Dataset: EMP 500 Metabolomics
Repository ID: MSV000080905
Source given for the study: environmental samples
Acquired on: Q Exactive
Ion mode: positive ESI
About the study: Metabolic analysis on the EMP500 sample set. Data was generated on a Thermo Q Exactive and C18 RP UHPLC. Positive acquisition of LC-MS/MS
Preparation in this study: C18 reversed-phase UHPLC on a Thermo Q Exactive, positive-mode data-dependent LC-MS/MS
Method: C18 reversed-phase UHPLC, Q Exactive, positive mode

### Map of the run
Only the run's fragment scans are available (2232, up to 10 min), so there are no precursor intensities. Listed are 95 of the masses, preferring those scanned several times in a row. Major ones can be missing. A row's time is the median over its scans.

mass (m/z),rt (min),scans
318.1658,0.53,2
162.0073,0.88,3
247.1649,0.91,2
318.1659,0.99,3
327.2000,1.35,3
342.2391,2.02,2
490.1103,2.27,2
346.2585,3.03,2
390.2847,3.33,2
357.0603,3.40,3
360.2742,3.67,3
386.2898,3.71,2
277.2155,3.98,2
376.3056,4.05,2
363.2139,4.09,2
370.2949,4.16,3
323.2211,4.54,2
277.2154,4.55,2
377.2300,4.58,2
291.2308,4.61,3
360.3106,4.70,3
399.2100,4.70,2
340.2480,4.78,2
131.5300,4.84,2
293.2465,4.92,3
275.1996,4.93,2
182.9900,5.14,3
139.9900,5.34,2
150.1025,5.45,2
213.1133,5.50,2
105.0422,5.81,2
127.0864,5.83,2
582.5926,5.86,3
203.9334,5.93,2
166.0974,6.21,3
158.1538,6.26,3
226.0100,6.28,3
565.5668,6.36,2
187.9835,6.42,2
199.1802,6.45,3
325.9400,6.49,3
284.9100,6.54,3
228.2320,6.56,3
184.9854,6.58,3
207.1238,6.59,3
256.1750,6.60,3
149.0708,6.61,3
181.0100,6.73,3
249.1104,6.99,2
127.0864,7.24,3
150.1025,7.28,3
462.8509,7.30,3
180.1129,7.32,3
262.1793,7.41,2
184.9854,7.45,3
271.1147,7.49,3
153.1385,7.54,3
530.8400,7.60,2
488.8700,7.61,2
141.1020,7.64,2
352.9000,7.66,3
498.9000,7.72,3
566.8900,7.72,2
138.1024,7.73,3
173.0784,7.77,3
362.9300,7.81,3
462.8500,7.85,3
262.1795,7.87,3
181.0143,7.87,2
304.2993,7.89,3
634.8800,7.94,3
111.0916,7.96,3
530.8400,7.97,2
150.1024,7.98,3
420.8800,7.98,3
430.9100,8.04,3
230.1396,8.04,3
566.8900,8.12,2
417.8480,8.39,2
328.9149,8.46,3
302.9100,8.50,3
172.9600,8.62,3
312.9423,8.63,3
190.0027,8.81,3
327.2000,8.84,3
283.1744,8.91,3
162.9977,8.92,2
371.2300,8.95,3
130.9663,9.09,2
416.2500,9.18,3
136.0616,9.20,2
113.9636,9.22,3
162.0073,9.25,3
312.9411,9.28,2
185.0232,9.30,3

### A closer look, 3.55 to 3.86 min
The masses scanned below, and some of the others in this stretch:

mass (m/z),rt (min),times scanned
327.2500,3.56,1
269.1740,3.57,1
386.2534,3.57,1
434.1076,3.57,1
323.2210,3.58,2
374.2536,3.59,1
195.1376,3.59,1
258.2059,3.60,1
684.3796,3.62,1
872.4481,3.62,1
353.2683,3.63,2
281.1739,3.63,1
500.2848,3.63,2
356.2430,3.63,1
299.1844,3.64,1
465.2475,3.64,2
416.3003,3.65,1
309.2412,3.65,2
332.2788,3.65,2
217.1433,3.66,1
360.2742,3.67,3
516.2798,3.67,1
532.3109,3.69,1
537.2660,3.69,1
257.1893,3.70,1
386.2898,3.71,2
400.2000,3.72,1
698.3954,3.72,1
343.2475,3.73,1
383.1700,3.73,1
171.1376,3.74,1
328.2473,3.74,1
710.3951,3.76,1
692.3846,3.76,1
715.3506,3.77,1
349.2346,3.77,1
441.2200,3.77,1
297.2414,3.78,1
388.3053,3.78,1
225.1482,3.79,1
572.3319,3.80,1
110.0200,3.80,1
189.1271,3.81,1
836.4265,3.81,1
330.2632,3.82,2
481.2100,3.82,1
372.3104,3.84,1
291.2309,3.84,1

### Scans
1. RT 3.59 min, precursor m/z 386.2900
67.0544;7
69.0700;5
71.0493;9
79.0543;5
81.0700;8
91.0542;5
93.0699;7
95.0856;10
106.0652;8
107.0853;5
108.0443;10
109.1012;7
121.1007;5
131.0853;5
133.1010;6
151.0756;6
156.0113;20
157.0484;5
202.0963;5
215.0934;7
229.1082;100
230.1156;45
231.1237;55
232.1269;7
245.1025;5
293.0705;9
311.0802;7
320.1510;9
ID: Tentative composition C21H40NO5+. This scan alone may not settle the call. (p = 0.87).
Peaks: m/z 231.1237 C11H19O5+ | m/z 229.1082 C11H17O5+ | m/z 151.0756 C9H11O2+ | m/z 133.1010 C10H13+ | m/z 131.0853 C10H11+ | m/z 121.1007 C9H13+ | m/z 109.1012 C8H13+ | m/z 108.0443 C6H6NO+ | m/z 107.0853 C8H11+ | m/z 106.0652 C7H8N+ | m/z 95.0856 C7H11+ | m/z 93.0699 C7H9+ | m/z 91.0542 C7H7+ | m/z 81.0700 C6H9+ | m/z 79.0543 C6H7+ | m/z 71.0493 C4H7O+ | m/z 69.0700 C5H9+ | m/z 67.0544 C5H7+

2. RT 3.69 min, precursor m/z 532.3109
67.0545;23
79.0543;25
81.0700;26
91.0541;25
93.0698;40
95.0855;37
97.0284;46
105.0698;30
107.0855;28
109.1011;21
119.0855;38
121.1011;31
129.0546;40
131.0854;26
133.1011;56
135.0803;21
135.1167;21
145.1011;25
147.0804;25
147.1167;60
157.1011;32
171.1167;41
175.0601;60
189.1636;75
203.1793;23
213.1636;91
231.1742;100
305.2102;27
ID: Likely formula C26H42O10 ([M+NH4]+, ion C26H46NO10+). (p = 0.97).
Peaks: m/z 305.2102 C19H29O3+ | m/z 231.1742 C16H23O+ | m/z 213.1636 C16H21+ | m/z 203.1793 C15H23+ | m/z 189.1636 C14H21+ | m/z 175.0601 C7H11O5+ | m/z 171.1167 C13H15+ | m/z 157.1011 C12H13+ | m/z 147.1167 C11H15+ | m/z 147.0804 C10H11O+ | m/z 145.1011 C11H13+ | m/z 135.1167 C10H15+ | m/z 135.0803 C9H11O+ | m/z 133.1011 C10H13+ | m/z 131.0854 C10H11+ | m/z 129.0546 C6H9O3+ | m/z 121.1011 C9H13+ | m/z 119.0855 C9H11+ | m/z 109.1011 C8H13+ | m/z 107.0855 C8H11+ | m/z 105.0698 C8H9+ | m/z 97.0284 C5H5O2+ | m/z 95.0855 C7H11+ | m/z 93.0698 C7H9+ | m/z 91.0541 C7H7+ | m/z 81.0700 C6H9+ | m/z 79.0543 C6H7+ | m/z 67.0545 C5H7+

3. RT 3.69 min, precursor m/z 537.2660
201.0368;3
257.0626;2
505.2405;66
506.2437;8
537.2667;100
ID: Appears at about the same time as scan 2, and together they fit one molecule, C26H42O10, as [M+NH4]+ there and [M+Na]+ here. The ion is then C26H42NaO10+.
Peaks: m/z 537.2667 precursor | m/z 505.2405 C25H38NaO9+ | m/z 201.0368 C6H10NaO6+

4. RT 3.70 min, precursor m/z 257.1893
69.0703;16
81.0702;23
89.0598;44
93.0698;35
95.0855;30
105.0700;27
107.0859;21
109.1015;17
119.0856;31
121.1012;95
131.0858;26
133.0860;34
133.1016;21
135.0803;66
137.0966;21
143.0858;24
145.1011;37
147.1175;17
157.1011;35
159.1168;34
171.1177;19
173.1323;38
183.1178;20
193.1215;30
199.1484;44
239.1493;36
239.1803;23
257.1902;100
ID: Composition C18H25O+; not identified further. (p = 1.00). Class: Prenol lipids.
Peaks: m/z 257.1902 precursor | m/z 239.1803 C18H23+ | m/z 199.1484 C15H19+ | m/z 183.1178 C14H15+ | m/z 173.1323 C13H17+ | m/z 171.1177 C13H15+ | m/z 159.1168 C12H15+ | m/z 157.1011 C12H13+ | m/z 147.1175 C11H15+ | m/z 145.1011 C11H13+ | m/z 143.0858 C11H11+ | m/z 137.0966 C9H13O+ | m/z 135.0803 C9H11O+ | m/z 133.1016 C10H13+ | m/z 131.0858 C10H11+ | m/z 121.1012 C9H13+ | m/z 119.0856 C9H11+ | m/z 109.1015 C8H13+ | m/z 107.0859 C8H11+ | m/z 105.0700 C8H9+ | m/z 95.0855 C7H11+ | m/z 93.0698 C7H9+ | m/z 81.0702 C6H9+ | m/z 69.0703 C5H9+

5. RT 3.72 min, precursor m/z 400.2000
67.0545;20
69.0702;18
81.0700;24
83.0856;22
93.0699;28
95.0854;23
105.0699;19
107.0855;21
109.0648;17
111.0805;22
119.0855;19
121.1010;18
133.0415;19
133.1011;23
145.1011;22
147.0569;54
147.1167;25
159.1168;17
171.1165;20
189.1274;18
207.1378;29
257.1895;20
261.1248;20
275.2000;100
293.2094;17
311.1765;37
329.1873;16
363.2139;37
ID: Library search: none. No confident formula. By mass alone: 171.1165 C13H15+, 159.1168 C12H15+, 147.1167 C11H15+, 145.1011 C11H13+, 133.1011 C10H13+, 121.1010 C9H13+, 119.0855 C9H11+, 107.0855 C8H11+, 105.0699 C8H9+, 95.0854 C7H11+, 93.0699 C7H9+, 83.0856 C6H11+, 81.0700 C6H9+, 69.0702 C5H9+, 67.0545 C5H7+.

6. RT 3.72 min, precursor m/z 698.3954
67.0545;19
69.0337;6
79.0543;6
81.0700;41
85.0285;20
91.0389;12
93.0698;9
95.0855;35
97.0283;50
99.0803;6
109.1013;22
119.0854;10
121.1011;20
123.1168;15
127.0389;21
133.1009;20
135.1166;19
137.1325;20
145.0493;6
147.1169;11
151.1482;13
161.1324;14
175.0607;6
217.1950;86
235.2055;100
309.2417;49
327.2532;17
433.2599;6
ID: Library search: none. Tentative formulas, best first: C32H60NO15+ 0.25. By mass alone: 161.1324 C12H17+, 151.1482 C11H19+, 147.1169 C11H15+, 137.1325 C10H17+, 135.1166 C10H15+, 133.1009 C10H13+, 123.1168 C9H15+, 121.1011 C9H13+, 119.0854 C9H11+, 109.1013 C8H13+, 95.0855 C7H11+, 93.0698 C7H9+, 91.0389 C3H7O3+, 85.0285 C4H5O2+, 81.0700 C6H9+, 79.0543 C6H7+, 67.0545 C5H7+.

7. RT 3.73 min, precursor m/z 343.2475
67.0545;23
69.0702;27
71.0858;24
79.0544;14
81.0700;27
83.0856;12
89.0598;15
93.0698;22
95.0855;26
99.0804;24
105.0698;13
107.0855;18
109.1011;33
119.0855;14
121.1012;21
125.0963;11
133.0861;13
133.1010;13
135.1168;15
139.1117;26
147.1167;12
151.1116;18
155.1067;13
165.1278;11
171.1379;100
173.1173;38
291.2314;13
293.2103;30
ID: A weak lead: FA 18:2;O3 methyl ester, C19H34O5, [M+H]+. (p = 0.57).
Peaks: m/z 293.2103 C18H29O3+ | m/z 173.1173 C9H17O3+ | m/z 171.1379 C10H19O2+ | m/z 165.1278 C11H17O+ | m/z 155.1067 C9H15O2+ | m/z 151.1116 C10H15O+ | m/z 147.1167 C11H15+ | m/z 139.1117 C9H15O+ | m/z 135.1168 C10H15+ | m/z 133.1010 C10H13+ | m/z 125.0963 C8H13O+ | m/z 121.1012 C9H13+ | m/z 119.0855 C9H11+ | m/z 109.1011 C8H13+ | m/z 107.0855 C8H11+ | m/z 105.0698 C8H9+ | m/z 99.0804 C6H11O+ | m/z 95.0855 C7H11+ | m/z 93.0698 C7H9+ | m/z 83.0856 C6H11+ | m/z 81.0700 C6H9+ | m/z 79.0544 C6H7+ | m/z 71.0858 C5H11+ | m/z 69.0702 C5H9+ | m/z 67.0545 C5H7+

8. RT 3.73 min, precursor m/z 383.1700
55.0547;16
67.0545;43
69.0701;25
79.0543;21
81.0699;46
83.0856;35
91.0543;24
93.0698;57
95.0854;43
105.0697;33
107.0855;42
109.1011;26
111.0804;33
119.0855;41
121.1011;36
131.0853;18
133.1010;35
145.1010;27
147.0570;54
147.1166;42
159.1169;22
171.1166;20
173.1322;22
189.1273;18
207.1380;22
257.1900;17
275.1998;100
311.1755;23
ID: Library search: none. No confident formula. Precursor loses C6H8O6 to 207.1380. By mass alone: 173.1322 C13H17+, 171.1166 C13H15+, 159.1169 C12H15+, 147.1166 C11H15+, 145.1010 C11H13+, 133.1010 C10H13+, 131.0853 C10H11+, 121.1011 C9H13+, 119.0855 C9H11+, 109.1011 C8H13+, 107.0855 C8H11+, 105.0697 C8H9+, 95.0854 C7H11+, 93.0698 C7H9+, 91.0543 C7H7+, 83.0856 C6H11+, 81.0699 C6H9+, 79.0543 C6H7+, 69.0701 C5H9+, 67.0545 C5H7+, 55.0547 C4H7+. Possible markers: 91.0543 (benzyl or tropylium).

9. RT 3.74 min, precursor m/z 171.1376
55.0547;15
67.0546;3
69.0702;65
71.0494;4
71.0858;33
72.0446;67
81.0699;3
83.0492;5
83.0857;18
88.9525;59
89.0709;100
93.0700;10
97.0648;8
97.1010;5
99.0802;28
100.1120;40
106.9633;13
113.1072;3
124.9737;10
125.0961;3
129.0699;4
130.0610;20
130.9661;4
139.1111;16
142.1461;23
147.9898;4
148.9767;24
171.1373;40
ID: Likely formula C10H18O2 ([M+H]+, ion C10H19O2+). Some main peaks are unassigned, so the spectrum may be mixed.

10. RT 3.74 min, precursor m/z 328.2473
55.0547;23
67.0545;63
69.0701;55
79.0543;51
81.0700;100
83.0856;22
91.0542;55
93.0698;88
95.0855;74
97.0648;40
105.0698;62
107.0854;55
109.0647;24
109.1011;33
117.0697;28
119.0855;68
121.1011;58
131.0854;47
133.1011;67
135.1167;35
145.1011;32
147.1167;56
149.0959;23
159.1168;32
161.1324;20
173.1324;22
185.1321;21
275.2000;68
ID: Likely formula C18H30O4 ([M+NH4]+, ion C18H34NO4+). (p = 0.96).
Peaks: m/z 275.2000 C18H27O2+ | m/z 173.1324 C13H17+ | m/z 161.1324 C12H17+ | m/z 159.1168 C12H15+ | m/z 149.0959 C10H13O+ | m/z 147.1167 C11H15+ | m/z 145.1011 C11H13+ | m/z 135.1167 C10H15+ | m/z 133.1011 C10H13+ | m/z 131.0854 C10H11+ | m/z 121.1011 C9H13+ | m/z 119.0855 C9H11+ | m/z 117.0697 C9H9+ | m/z 109.1011 C8H13+ | m/z 109.0647 C7H9O+ | m/z 107.0854 C8H11+ | m/z 105.0698 C8H9+ | m/z 97.0648 C6H9O+ | m/z 95.0855 C7H11+ | m/z 93.0698 C7H9+ | m/z 91.0542 C7H7+ | m/z 83.0856 C6H11+ | m/z 81.0700 C6H9+ | m/z 79.0543 C6H7+ | m/z 69.0701 C5H9+ | m/z 67.0545 C5H7+ | m/z 55.0547 C4H7+

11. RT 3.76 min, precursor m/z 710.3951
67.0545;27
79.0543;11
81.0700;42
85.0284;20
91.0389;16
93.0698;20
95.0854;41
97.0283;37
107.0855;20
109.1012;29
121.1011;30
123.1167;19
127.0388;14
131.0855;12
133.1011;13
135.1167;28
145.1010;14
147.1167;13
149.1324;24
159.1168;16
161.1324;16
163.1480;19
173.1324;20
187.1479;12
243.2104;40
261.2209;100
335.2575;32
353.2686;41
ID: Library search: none. Tentative formulas, best first: C33H60NO15+ 0.26. By mass alone: 173.1324 C13H17+, 163.1480 C12H19+, 161.1324 C12H17+, 159.1168 C12H15+, 149.1324 C11H17+, 147.1167 C11H15+, 145.1010 C11H13+, 135.1167 C10H15+, 133.1011 C10H13+, 131.0855 C10H11+, 123.1167 C9H15+, 121.1011 C9H13+, 109.1012 C8H13+, 107.0855 C8H11+, 95.0854 C7H11+, 93.0698 C7H9+, 91.0389 C3H7O3+, 85.0284 C4H5O2+, 81.0700 C6H9+, 79.0543 C6H7+, 67.0545 C5H7+.

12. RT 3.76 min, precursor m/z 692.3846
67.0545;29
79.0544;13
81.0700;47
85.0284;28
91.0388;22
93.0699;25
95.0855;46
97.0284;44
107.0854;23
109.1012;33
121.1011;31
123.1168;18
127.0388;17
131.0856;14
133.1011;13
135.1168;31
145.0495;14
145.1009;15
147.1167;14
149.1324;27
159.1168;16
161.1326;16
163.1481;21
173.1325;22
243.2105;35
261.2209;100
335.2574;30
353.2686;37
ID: Likely formula C33H54O14 ([M+NH4]+, ion C33H58NO14+). (p = 0.95).
Peaks: m/z 353.2686 C21H37O4+ | m/z 335.2574 C21H35O3+ | m/z 261.2209 C18H29O+ | m/z 243.2105 C18H27+ | m/z 173.1325 C13H17+ | m/z 163.1481 C12H19+ | m/z 161.1326 C12H17+ | m/z 159.1168 C12H15+ | m/z 149.1324 C11H17+ | m/z 147.1167 C11H15+ | m/z 145.1009 C11H13+ | m/z 145.0495 C6H9O4+ | m/z 135.1168 C10H15+ | m/z 133.1011 C10H13+ | m/z 131.0856 C10H11+ | m/z 127.0388 C6H7O3+ | m/z 123.1168 C9H15+ | m/z 121.1011 C9H13+ | m/z 109.1012 C8H13+ | m/z 107.0854 C8H11+ | m/z 97.0284 C5H5O2+ | m/z 95.0855 C7H11+ | m/z 93.0699 C7H9+ | m/z 91.0388 C3H7O3+ | m/z 85.0284 C4H5O2+ | m/z 81.0700 C6H9+ | m/z 79.0544 C6H7+ | m/z 67.0545 C5H7+

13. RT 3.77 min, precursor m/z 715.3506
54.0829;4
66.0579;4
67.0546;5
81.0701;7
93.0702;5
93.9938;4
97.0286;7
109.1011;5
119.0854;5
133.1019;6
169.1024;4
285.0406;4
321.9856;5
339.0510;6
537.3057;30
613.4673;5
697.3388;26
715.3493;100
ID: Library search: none. No confident formula. Precursor loses H2O to 697.3388. By mass alone: 133.1019 C10H13+, 119.0854 C9H11+, 109.1011 C8H13+, 93.0702 C7H9+, 81.0701 C6H9+, 67.0546 C5H7+.

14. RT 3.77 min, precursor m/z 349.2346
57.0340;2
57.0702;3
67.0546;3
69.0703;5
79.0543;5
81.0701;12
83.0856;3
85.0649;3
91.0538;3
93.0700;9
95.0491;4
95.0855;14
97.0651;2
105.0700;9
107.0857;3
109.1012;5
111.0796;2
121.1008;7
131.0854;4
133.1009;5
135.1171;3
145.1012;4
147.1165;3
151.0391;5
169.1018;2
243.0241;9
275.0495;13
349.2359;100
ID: Tentative composition C19H34NaO4+. (p = 0.74).
Peaks: m/z 349.2359 precursor | m/z 169.1018 C13H13+ | m/z 147.1165 C11H15+ | m/z 145.1012 C11H13+ | m/z 135.1171 C10H15+ | m/z 133.1009 C10H13+ | m/z 131.0854 C10H11+ | m/z 121.1008 C9H13+ | m/z 111.0796 C7H11O+ | m/z 109.1012 C8H13+ | m/z 107.0857 C8H11+ | m/z 105.0700 C8H9+ | m/z 97.0651 C6H9O+ | m/z 95.0855 C7H11+ | m/z 95.0491 C6H7O+ | m/z 93.0700 C7H9+ | m/z 91.0538 C7H7+ | m/z 85.0649 C5H9O+ | m/z 83.0856 C6H11+ | m/z 81.0701 C6H9+ | m/z 79.0543 C6H7+ | m/z 69.0703 C5H9+ | m/z 67.0546 C5H7+ | m/z 57.0702 C4H9+ | m/z 57.0340 C3H5O+

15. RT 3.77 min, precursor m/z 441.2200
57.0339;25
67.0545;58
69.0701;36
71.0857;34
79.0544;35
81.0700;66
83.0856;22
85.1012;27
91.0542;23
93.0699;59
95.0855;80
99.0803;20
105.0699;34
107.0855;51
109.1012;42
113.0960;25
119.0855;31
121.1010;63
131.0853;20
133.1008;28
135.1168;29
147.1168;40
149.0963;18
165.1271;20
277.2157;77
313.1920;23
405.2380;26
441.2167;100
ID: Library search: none. Tentative formulas, best first: C25H33N2O3S+ 0.25. By mass alone: 147.1168 C11H15+, 135.1168 C10H15+, 133.1008 C10H13+, 131.0853 C10H11+, 121.1010 C9H13+, 119.0855 C9H11+, 109.1012 C8H13+, 107.0855 C8H11+, 105.0699 C8H9+, 95.0855 C7H11+, 93.0699 C7H9+, 91.0542 C7H7+, 85.1012 C6H13+, 83.0856 C6H11+, 81.0700 C6H9+, 79.0544 C6H7+, 71.0857 C5H11+, 69.0701 C5H9+, 67.0545 C5H7+, 57.0339 C3H5O+. Possible markers: 91.0542 (benzyl or tropylium).

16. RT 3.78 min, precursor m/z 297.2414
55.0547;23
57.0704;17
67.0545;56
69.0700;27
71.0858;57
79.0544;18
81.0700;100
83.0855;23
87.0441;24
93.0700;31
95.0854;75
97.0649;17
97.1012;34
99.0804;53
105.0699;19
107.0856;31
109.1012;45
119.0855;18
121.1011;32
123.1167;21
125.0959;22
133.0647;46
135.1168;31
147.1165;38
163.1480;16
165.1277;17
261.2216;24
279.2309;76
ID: Composition C18H33O3+; not identified further. (p = 1.00).
Peaks: m/z 279.2309 C18H31O2+ | m/z 261.2216 C18H29O+ | m/z 165.1277 C11H17O+ | m/z 163.1480 C12H19+ | m/z 147.1165 C11H15+ | m/z 135.1168 C10H15+ | m/z 133.0647 C9H9O+ | m/z 125.0959 C8H13O+ | m/z 123.1167 C9H15+ | m/z 121.1011 C9H13+ | m/z 119.0855 C9H11+ | m/z 109.1012 C8H13+ | m/z 107.0856 C8H11+ | m/z 105.0699 C8H9+ | m/z 99.0804 C6H11O+ | m/z 97.1012 C7H13+ | m/z 97.0649 C6H9O+ | m/z 95.0854 C7H11+ | m/z 93.0700 C7H9+ | m/z 87.0441 C4H7O2+ | m/z 83.0855 C6H11+ | m/z 81.0700 C6H9+ | m/z 79.0544 C6H7+ | m/z 71.0858 C5H11+ | m/z 69.0700 C5H9+ | m/z 67.0545 C5H7+ | m/z 57.0704 C4H9+ | m/z 55.0547 C4H7+

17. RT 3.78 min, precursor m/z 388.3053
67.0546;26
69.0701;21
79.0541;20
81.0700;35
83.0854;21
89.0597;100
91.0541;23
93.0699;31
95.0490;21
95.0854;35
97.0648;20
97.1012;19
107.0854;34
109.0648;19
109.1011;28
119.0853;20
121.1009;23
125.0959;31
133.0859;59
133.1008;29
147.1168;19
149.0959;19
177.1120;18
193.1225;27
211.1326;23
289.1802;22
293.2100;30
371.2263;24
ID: Likely formula C21H38O5 ([M+NH4]+, ion C21H42NO5+). (p = 0.90).
Peaks: m/z 293.2100 C18H29O3+ | m/z 211.1326 C12H19O3+ | m/z 193.1225 C12H17O2+ | m/z 149.0959 C10H13O+ | m/z 147.1168 C11H15+ | m/z 133.1008 C10H13+ | m/z 125.0959 C8H13O+ | m/z 121.1009 C9H13+ | m/z 119.0853 C9H11+ | m/z 109.1011 C8H13+ | m/z 109.0648 C7H9O+ | m/z 107.0854 C8H11+ | m/z 97.1012 C7H13+ | m/z 97.0648 C6H9O+ | m/z 95.0854 C7H11+ | m/z 95.0490 C6H7O+ | m/z 93.0699 C7H9+ | m/z 91.0541 C7H7+ | m/z 83.0854 C6H11+ | m/z 81.0700 C6H9+ | m/z 79.0541 C6H7+ | m/z 69.0701 C5H9+ | m/z 67.0546 C5H7+

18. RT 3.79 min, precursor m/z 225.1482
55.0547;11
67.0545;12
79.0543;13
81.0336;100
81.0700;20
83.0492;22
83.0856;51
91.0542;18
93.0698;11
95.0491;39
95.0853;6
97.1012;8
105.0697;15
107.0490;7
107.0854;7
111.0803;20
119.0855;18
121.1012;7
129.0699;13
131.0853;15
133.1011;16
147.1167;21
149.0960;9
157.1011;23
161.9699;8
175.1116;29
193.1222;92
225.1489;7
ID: Likely formula C13H20O3 ([M+H]+, ion C13H21O3+). (p = 0.99).
Peaks: m/z 225.1489 precursor | m/z 193.1222 C12H17O2+ | m/z 175.1116 C12H15O+ | m/z 157.1011 C12H13+ | m/z 149.0960 C10H13O+ | m/z 147.1167 C11H15+ | m/z 133.1011 C10H13+ | m/z 131.0853 C10H11+ | m/z 129.0699 C10H9+ | m/z 121.1012 C9H13+ | m/z 119.0855 C9H11+ | m/z 111.0803 C7H11O+ | m/z 107.0854 C8H11+ | m/z 107.0490 C7H7O+ | m/z 105.0697 C8H9+ | m/z 97.1012 C7H13+ | m/z 95.0853 C7H11+ | m/z 95.0491 C6H7O+ | m/z 93.0698 C7H9+ | m/z 91.0542 C7H7+ | m/z 83.0856 C6H11+ | m/z 83.0492 C5H7O+ | m/z 81.0700 C6H9+ | m/z 81.0336 C5H5O+ | m/z 79.0543 C6H7+ | m/z 67.0545 C5H7+ | m/z 55.0547 C4H7+
Ranked candidates for C13H20O3 [M+H]+: methyl 8-(furan-2-yl)octanoate, COC(=O)CCCCCCCc1ccco1 19% | something else 81%

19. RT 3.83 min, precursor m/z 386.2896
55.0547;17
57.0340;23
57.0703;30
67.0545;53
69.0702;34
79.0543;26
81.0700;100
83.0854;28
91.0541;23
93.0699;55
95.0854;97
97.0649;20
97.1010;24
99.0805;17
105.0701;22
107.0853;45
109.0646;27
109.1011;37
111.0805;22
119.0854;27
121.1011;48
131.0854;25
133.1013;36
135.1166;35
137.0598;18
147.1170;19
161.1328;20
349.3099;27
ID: Likely formula C21H36O5 ([M+NH4]+, ion C21H40NO5+). (p = 0.94). Class: Fatty Acyls.
Peaks: m/z 161.1328 C12H17+ | m/z 147.1170 C11H15+ | m/z 137.0598 C8H9O2+ | m/z 135.1166 C10H15+ | m/z 133.1013 C10H13+ | m/z 131.0854 C10H11+ | m/z 121.1011 C9H13+ | m/z 119.0854 C9H11+ | m/z 111.0805 C7H11O+ | m/z 109.1011 C8H13+ | m/z 109.0646 C7H9O+ | m/z 107.0853 C8H11+ | m/z 105.0701 C8H9+ | m/z 99.0805 C6H11O+ | m/z 97.1010 C7H13+ | m/z 97.0649 C6H9O+ | m/z 95.0854 C7H11+ | m/z 93.0699 C7H9+ | m/z 91.0541 C7H7+ | m/z 83.0854 C6H11+ | m/z 81.0700 C6H9+ | m/z 79.0543 C6H7+ | m/z 69.0702 C5H9+ | m/z 67.0545 C5H7+ | m/z 57.0703 C4H9+ | m/z 57.0340 C3H5O+ | m/z 55.0547 C4H7+

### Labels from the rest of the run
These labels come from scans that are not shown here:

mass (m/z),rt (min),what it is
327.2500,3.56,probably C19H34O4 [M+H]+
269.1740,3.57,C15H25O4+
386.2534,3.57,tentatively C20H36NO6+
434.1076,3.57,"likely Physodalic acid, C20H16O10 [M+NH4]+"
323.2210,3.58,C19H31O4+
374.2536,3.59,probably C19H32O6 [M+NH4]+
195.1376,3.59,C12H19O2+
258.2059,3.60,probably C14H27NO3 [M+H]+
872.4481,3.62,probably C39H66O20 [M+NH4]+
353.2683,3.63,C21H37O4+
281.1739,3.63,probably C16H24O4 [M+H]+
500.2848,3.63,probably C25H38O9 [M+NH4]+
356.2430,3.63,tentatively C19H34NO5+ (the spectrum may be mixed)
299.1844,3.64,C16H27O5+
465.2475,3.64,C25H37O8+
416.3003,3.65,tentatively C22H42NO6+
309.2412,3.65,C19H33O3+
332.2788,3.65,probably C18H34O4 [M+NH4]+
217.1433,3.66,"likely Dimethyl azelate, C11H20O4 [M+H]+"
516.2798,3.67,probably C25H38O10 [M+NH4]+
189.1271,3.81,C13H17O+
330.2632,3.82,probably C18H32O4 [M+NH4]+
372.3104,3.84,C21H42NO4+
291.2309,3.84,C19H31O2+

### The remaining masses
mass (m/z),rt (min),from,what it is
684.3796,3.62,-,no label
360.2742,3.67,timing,probably [M+NH4]+ of the molecule that gives 343.2475 (tentatively FA 18:2;O3 methyl ester)
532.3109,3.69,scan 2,probably C26H42O10 [M+NH4]+
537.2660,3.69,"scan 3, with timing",probably [M+Na]+ of the molecule that gives 532.3109 (C26H42O10)
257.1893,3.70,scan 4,C18H25O+
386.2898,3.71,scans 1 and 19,probably C21H36O5 [M+NH4]+
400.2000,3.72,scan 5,no label
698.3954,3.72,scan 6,no label
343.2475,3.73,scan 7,"tentatively FA 18:2;O3 methyl ester, C19H34O5 [M+H]+"
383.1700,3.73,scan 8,no label
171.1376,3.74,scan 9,probably C10H18O2 [M+H]+ (the spectrum may be mixed)
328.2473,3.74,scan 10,probably C18H30O4 [M+NH4]+
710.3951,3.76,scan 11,no label
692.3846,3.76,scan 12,probably C33H54O14 [M+NH4]+
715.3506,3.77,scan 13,no label
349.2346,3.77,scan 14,tentatively C19H34NaO4+
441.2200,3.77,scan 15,no label
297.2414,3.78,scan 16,C18H33O3+
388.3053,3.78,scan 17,probably C21H38O5 [M+NH4]+
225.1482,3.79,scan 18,probably C13H20O3 [M+H]+
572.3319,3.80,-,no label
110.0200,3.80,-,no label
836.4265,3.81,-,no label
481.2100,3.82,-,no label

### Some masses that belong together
- At 3.69 min, 2 masses probably come from one molecule, C26H42O10: 532.3109 [M+NH4]+ and 537.2660 [M+Na]+.
- At 3.73 min, 2 masses probably come from one molecule, tentatively FA 18:2;O3 methyl ester (C19H34O5): 343.2475 [M+H]+ and 360.2742 [M+NH4]+.